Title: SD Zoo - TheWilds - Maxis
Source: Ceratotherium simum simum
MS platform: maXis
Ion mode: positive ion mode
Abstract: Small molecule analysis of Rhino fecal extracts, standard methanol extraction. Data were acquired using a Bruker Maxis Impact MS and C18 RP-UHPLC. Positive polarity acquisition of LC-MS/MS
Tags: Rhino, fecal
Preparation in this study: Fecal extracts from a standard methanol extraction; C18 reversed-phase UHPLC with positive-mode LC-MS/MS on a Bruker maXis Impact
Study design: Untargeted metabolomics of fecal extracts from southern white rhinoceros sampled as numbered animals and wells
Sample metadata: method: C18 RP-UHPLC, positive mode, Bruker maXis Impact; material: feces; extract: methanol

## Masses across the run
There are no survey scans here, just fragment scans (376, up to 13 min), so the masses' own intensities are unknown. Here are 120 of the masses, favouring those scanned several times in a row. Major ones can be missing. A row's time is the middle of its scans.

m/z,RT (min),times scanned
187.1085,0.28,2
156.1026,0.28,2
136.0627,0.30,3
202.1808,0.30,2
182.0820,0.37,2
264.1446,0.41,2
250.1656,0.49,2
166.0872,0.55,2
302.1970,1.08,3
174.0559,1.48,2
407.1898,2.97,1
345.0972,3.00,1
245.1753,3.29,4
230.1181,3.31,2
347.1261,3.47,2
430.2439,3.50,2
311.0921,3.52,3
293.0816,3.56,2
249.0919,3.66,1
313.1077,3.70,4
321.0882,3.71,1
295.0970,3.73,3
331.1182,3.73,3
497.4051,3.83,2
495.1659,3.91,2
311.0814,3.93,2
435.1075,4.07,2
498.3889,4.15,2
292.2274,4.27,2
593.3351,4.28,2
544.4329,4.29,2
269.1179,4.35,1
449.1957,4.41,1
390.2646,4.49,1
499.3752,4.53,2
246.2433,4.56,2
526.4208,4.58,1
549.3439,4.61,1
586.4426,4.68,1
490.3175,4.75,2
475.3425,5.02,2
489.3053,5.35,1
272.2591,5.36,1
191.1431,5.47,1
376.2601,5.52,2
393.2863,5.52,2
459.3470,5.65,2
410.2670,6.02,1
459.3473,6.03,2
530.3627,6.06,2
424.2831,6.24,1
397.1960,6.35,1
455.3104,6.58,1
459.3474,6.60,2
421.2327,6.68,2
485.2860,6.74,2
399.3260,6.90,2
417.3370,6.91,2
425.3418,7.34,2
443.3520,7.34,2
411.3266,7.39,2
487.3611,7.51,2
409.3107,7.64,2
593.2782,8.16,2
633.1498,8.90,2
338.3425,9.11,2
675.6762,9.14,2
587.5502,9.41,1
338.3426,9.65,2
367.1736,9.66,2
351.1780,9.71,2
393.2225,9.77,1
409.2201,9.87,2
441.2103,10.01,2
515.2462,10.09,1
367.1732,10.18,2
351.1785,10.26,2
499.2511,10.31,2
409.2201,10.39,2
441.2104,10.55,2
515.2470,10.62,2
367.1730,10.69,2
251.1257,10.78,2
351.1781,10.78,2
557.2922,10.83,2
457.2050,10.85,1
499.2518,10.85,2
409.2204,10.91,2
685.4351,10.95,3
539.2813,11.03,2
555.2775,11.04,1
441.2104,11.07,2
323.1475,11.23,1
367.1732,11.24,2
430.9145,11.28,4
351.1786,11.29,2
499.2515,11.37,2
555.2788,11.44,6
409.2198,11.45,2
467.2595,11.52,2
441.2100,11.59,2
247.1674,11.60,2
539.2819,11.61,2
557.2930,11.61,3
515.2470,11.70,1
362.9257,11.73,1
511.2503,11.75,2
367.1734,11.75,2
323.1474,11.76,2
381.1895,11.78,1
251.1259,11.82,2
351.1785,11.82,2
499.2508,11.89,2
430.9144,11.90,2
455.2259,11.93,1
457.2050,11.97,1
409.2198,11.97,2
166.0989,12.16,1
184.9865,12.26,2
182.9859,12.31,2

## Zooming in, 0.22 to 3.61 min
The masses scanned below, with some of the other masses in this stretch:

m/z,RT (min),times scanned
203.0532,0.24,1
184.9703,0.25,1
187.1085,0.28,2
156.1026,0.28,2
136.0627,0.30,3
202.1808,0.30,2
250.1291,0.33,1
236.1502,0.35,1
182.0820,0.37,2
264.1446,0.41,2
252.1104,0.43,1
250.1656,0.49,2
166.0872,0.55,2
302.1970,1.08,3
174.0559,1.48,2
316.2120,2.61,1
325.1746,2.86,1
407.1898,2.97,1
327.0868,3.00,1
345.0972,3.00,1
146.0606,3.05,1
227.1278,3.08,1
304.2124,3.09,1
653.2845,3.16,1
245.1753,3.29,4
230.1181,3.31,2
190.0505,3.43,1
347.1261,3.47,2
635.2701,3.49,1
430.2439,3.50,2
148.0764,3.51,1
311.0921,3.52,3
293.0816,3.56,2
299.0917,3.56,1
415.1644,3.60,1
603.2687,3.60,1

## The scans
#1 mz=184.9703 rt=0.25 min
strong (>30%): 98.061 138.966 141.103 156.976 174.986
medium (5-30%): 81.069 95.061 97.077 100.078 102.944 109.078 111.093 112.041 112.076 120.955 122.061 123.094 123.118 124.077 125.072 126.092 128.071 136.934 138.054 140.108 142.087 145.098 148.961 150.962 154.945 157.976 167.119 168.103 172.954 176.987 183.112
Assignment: Likely inorganic or metal-containing ion. This scan alone may not settle the call.

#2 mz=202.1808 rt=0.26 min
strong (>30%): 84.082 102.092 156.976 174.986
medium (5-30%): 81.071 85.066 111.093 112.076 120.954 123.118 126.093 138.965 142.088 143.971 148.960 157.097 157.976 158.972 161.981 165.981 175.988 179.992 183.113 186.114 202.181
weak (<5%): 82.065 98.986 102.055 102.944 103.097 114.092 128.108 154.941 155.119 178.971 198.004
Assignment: [M+H]+ of C11H23NO2; best candidate, uncertain: 4-Hydroxy-1-(2-hydroxyethyl)-2,2,6,6-tetramethylpiperidine, CC1(C)CC(O)CC(C)(C)N1CCO.

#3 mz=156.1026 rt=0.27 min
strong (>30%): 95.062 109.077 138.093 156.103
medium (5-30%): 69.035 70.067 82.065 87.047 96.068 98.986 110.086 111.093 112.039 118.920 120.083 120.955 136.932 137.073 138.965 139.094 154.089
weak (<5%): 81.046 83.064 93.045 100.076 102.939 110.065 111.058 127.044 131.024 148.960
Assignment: Ion C8H14NO2+, likely [M+H]+ of C8H13NO2; structure open.

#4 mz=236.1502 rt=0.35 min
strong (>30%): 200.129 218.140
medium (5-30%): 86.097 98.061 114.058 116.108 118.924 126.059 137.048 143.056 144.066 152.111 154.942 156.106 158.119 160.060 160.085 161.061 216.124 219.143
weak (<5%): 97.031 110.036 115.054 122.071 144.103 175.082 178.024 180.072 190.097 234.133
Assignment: Ion C10H22NO5+, likely [M+H]+ of C10H21NO5; structure open.
Assigned peaks: 218.140 C10H20NO4+ (loss of H2O); 200.129 C10H18NO3+ (loss of 2 H2O); 158.119 C8H16NO2+ (loss of C2H6O3); 144.103 C7H14NO2+ (loss of C3H8O3); 116.108 C6H14NO+ (loss of C4H8O4); 115.054 C9H7+; 98.061 C5H8NO+; 86.097 C5H12N+ (loss of C5H10O5)

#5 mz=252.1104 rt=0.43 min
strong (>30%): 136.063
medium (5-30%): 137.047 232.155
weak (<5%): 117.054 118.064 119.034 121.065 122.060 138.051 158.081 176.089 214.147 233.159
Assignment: [M+H]+ of C10H13N5O3; best candidate, uncertain: Deoxyadenosine, Nc1ncnc2c1ncn2C1CC(O)C(CO)O1.
Assigned peaks: 136.063 C5H6N5+ (loss of C5H8O3)
Chance of each structure for C10H13N5O3 [M+H]+: Deoxyadenosine, Nc1ncnc2c1ncn2C1CC(O)C(CO)O1, p=0.52; cordycepin, Nc1ncnc2c1ncn2C1OC(CO)CC1O, p=0.10; 5'-deoxyadenosine, CC1OC(n2cnc3c(N)ncnc32)C(O)C1O, p=0.07; other, p=0.31

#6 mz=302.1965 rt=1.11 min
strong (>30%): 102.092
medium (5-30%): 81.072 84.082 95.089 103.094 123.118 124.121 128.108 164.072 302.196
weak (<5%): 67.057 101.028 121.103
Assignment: [M+H]+ of C15H27NO5; best candidate, uncertain: CC1(C)CC(OC(=O)CCC(=O)O)CC(C)(C)N1CCO.
Assigned peaks: 302.196 C15H28NO5+ precursor; 164.072 C9H10NO2+; 128.108 C7H14NO+ (loss of C8H14O4); 123.118 C9H15+ (loss of C6H13NO5); 102.092 C5H12NO+; 84.082 C5H10N+
Chance of each structure for C15H27NO5 [M+H]+: CC1(C)CC(OC(=O)CCC(=O)O)CC(C)(C)N1CCO, p=0.65; CC1(C)CC(O)CC(C)(C)N1CCOC(=O)CCC(=O)O, p=0.05; CCON1C(C)(C)CC(OC(=O)CCC(=O)O)CC1(C)C, p=0.04; CC(O)N1C(C)(C)CC(OC(=O)CCC(=O)O)CC1(C)C, p=0.03; other, p=0.23

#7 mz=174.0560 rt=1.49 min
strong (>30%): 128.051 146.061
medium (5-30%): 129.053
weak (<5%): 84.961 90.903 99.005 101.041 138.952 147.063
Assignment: [M+H]+ of C10H7NO2; best candidate, uncertain: 2-quinolinecarboxylic acid, O=C(O)c1ccc2ccccc2n1.
Assigned peaks: 146.061 C9H8NO+ (loss of CO); 128.051 C9H6N+ (loss of CH2O2)
Chance of each structure for C10H7NO2 [M+H]+: 2-quinolinecarboxylic acid, O=C(O)c1ccc2ccccc2n1, p=0.64; other, p=0.36

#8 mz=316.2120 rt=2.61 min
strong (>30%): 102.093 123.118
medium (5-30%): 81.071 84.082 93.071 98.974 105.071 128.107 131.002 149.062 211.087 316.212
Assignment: Ion C16H30NO5+, likely [M+H]+ of C16H29NO5; structure open. Likely class: Fatty Acyls.
Assigned peaks: 316.212 C16H30NO5+ precursor; 149.062 C9H9O2+; 128.107 C7H14NO+ (loss of C9H16O4); 123.118 C9H15+ (loss of C7H15NO5); 105.071 C8H9+; 102.093 C5H12NO+; 93.071 C7H9+; 84.082 C5H10N+; 81.071 C6H9+
Chance of each structure for C16H29NO5 [M+H]+: COC(=O)CCC(=O)OCCN1C(C)(C)CC(O)CC1(C)C, p=0.11; CC1(C)CC(OC(=O)CCCC(=O)O)CC(C)(C)N1CCO (in silico), p=0.03; COC(=O)CCC(=O)OC1CC(C)(C)N(CCO)C(C)(C)C1 (in silico), p=0.03; other, p=0.83

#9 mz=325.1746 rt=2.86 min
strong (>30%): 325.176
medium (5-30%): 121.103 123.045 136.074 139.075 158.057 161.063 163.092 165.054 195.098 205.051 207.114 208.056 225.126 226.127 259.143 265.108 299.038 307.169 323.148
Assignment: Tentative composition C16H25N2O5+. This scan alone may not settle the call.
Assigned peaks: 325.176 C16H25N2O5+ precursor; 307.169 C16H23N2O4+ (loss of H2O); 265.108 C14H17O5+ (loss of C2H8N2); 225.126 C11H17N2O3+ (loss of C5H8O2); 207.114 C11H15N2O2+ (loss of C5H10O3); 195.098 C6H15N2O5+ (loss of C10H10); 165.054 C9H9O3+ (loss of C7H16N2O2); 139.075 C8H11O2+ (loss of C8H14N2O3); 121.103 C9H13+

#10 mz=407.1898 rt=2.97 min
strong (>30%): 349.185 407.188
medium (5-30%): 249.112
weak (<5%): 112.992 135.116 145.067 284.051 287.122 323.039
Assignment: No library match. Tentative formulas, best first: C23H27N4OS+ 0.26.

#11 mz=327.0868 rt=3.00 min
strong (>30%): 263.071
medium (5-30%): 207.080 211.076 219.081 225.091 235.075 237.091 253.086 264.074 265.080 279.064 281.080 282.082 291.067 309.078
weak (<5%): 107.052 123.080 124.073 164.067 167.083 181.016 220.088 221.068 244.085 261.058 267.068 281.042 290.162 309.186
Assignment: Ion C18H15O6+, likely [M+H]+ of C18H14O6; structure open.
Assigned peaks: 309.078 C18H13O5+ (loss of H2O); 291.067 C18H11O4+ (loss of 2 H2O); 281.080 C17H13O4+ (loss of CH2O2); 279.064 C17H11O4+ (loss of CH4O2); 263.071 C17H11O3+ (loss of CH2O2 + H2O); 253.086 C16H13O3+ (loss of C2H2O3); 237.091 C16H13O2+ (loss of C2H2O4); 235.075 C16H11O2+ (loss of C2H4O4); 225.091 C15H13O2+ (loss of C3H2O4); 219.081 C16H11O+ (loss of C2H4O5); 211.076 C14H11O2+ (loss of C4H4O4); 207.080 C15H11O+ (loss of C3H4O5)

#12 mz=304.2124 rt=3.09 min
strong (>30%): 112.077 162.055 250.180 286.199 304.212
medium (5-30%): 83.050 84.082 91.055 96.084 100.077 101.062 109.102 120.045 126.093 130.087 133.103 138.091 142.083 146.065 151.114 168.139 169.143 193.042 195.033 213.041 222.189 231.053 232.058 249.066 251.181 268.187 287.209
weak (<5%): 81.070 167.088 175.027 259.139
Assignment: Ion C15H30NO5+, likely [M+H]+ of C15H29NO5; structure open.
Assigned peaks: 304.212 C15H30NO5+ precursor; 286.199 C15H28NO4+ (loss of H2O); 250.180 C15H24NO2+ (loss of 3 H2O); 222.189 C14H24NO+; 168.139 C10H18NO+ (loss of C5H12O4); 167.088 C13H11+; 151.114 C10H15O+; 138.091 C8H12NO+; 133.103 C10H13+; 130.087 C6H12NO2+ (loss of C9H18O3); 126.093 C7H12NO+ (loss of C8H18O4); 120.045 C7H6NO+; 112.077 C6H10NO+ (loss of C9H20O4); 109.102 C8H13+ (loss of C7H17NO5); 100.077 C5H10NO+; 91.055 C7H7+; 84.082 C5H10N+; 83.050 C5H7O+; 81.070 C6H9+
Chance of each structure for C15H29NO5 [M+H]+: O=C(O)CCCCCCCC(O)CNCCCCC(=O)O (in silico), p=0.11; other, p=0.89

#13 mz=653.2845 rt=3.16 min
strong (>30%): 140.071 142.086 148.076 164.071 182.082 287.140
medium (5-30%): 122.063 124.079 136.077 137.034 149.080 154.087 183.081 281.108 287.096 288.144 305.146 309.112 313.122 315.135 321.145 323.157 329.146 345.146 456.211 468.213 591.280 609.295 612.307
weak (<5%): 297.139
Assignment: Tentative composition C33H41N4O10+.
Assigned peaks: 609.295 C32H41N4O8+ (loss of CO2); 591.280 C32H39N4O7+ (loss of CH2O3); 468.213 C25H30N3O6+ (loss of C8H11NO4); 305.146 C11H21N4O6+; 183.081 C13H11O+; 182.082 C9H12NO3+; 164.071 C9H10NO2+; 154.087 C8H12NO2+; 148.076 C9H10NO+; 142.086 C7H12NO2+; 140.071 C7H10NO2+; 137.034 C6H5N2O2+; 136.077 C8H10NO+

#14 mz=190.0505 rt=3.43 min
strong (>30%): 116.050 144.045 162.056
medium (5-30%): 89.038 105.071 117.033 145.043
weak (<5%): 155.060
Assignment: [M+H]+ of C10H7NO3; a weak lead is Kynurenic acid, O=C(O)c1cc(=O)c2ccccc2[nH]1 or something close to it. Likely class: Quinolines and derivatives.
Assigned peaks: 162.056 C9H8NO2+ (loss of CO); 144.045 C9H6NO+ (loss of CH2O2); 117.033 C8H5O+ (loss of C2H3NO2); 116.050 C8H6N+ (loss of C2H2O3); 89.038 C7H5+ (loss of C3H3NO3)
Chance of each structure for C10H7NO3 [M+H]+: Kynurenic acid, O=C(O)c1cc(=O)c2ccccc2[nH]1, p=0.38; 8-hydroxy-2-quinolinecarboxylic acid, O=C(O)c1ccc2cccc(O)c2n1, p=0.05; other, p=0.57

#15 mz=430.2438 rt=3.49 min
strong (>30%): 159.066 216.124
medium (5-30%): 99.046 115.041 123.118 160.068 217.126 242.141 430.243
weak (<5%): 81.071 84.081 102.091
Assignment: [M+H]+ of C21H35NO8, probably COC(=O)CCC(=O)OCCN1C(C)(C)CC(OC(=O)CCC(=O)OC)CC1(C)C. Likely class: Carboxylic acids and derivatives.
Assigned peaks: 430.243 C21H36NO8+ precursor; 242.141 C12H20NO4+ (loss of C9H16O4); 216.124 C10H18NO4+; 159.066 C7H11O4+ (*CCOC(=O)CCC(=O)OC); 123.118 C9H15+; 115.041 C5H7O3+ (*C(=O)CCC(=O)OC); 102.091 C5H12NO+; 99.046 C5H7O2+
Chance of each structure for C21H35NO8 [M+H]+: COC(=O)CCC(=O)OCCN1C(C)(C)CC(OC(=O)CCC(=O)OC)CC1(C)C, p=0.78; other, p=0.22

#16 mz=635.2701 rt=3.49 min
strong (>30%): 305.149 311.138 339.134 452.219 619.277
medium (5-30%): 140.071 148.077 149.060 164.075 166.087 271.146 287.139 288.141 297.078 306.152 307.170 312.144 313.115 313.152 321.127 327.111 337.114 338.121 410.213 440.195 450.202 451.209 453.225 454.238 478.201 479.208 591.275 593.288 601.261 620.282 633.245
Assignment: Ion C33H39N4O9+, likely [M+H]+ of C33H38N4O9; structure open.
Assigned peaks: 450.202 C25H28N3O5+ (loss of C8H11NO4); 313.115 C12H17N4O6+; 166.087 C9H12NO2+; 149.060 C9H9O2+; 148.077 C9H10NO+; 140.071 C7H10NO2+

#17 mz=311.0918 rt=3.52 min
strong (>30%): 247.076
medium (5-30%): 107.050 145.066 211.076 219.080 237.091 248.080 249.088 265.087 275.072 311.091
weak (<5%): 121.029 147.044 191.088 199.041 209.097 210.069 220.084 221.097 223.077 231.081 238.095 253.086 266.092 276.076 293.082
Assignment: Ion C18H15O5+, likely [M+H]+ of C18H14O5; structure open.
Assigned peaks: 311.091 C18H15O5+ precursor; 275.072 C18H11O3+ (loss of 2 H2O); 265.087 C17H13O3+ (loss of CH2O2); 247.076 C17H11O2+ (loss of CH2O2 + H2O); 237.091 C16H13O2+ (loss of C2H2O3); 231.081 C17H11O+ (loss of CH4O4); 221.097 C16H13O+ (loss of C2H2O4); 219.080 C16H11O+ (loss of C2H4O4); 211.076 C14H11O2+ (loss of C4H4O3); 145.066 C10H9O+ (loss of C8H6O4); 107.050 C7H7O+

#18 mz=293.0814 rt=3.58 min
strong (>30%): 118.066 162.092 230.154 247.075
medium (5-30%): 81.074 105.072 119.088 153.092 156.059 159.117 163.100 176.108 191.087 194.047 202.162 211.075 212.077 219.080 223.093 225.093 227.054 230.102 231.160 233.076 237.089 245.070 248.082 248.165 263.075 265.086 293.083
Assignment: Elutes with scan 17, and the two masses fit one molecule, C18H14O5, as [M+H]+ there and [M+H-H2O]+ here. The ion is then C18H13O4+.

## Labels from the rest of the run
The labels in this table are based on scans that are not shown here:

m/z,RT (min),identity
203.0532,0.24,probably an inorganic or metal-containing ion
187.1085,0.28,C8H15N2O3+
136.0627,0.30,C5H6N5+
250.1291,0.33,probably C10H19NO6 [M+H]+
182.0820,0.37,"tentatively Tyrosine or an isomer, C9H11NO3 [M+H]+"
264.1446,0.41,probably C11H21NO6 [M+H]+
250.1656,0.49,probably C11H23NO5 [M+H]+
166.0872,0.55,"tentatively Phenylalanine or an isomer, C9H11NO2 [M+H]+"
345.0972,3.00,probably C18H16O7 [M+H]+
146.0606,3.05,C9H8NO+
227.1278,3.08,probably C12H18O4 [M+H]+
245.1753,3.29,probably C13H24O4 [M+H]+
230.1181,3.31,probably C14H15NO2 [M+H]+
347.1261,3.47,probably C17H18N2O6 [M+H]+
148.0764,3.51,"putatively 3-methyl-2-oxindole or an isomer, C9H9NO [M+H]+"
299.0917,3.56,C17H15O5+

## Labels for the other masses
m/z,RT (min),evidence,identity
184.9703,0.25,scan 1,probably an inorganic or metal-containing ion
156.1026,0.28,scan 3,probably C8H13NO2 [M+H]+
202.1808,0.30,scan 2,"tentatively 4-Hydroxy-1-(2-hydroxyethyl)-2,2,6,6-tetramethylpiperidine, C11H23NO2 [M+H]+, usually a lab contaminant"
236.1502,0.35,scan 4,probably C10H21NO5 [M+H]+
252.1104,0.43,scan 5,"tentatively Deoxyadenosine, C10H13N5O3 [M+H]+"
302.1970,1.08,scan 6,"tentatively CC1(C)CC(OC(=O)CCC(=O)O)CC(C)(C)N1CCO, C15H27NO5 [M+H]+, usually a lab contaminant"
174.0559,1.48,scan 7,"tentatively 2-quinolinecarboxylic acid, C10H7NO2 [M+H]+"
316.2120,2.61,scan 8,probably C16H29NO5 [M+H]+
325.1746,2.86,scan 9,tentatively C16H25N2O5+
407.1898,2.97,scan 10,unknown
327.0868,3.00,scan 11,probably C18H14O6 [M+H]+
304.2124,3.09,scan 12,probably C15H29NO5 [M+H]+
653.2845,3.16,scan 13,tentatively C33H41N4O10+
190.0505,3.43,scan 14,"tentatively Kynurenic acid or an isomer, C10H7NO3 [M+H]+"
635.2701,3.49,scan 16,probably C33H38N4O9 [M+H]+
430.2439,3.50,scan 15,"likely COC(=O)CCC(=O)OCCN1C(C)(C)CC(OC(=O)CCC(=O)OC)CC1(C)C, C21H35NO8 [M+H]+, usually a lab contaminant"
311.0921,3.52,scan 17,probably C18H14O5 [M+H]+
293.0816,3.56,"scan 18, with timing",probably [M+H-H2O]+ of the molecule that gives 311.0921 (C18H14O5)
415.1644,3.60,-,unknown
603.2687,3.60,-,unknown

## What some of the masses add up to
- At 3.52 min, 2 masses probably come from one molecule, C18H14O5: 311.0921 [M+H]+ and 293.0816 [M+H-H2O]+.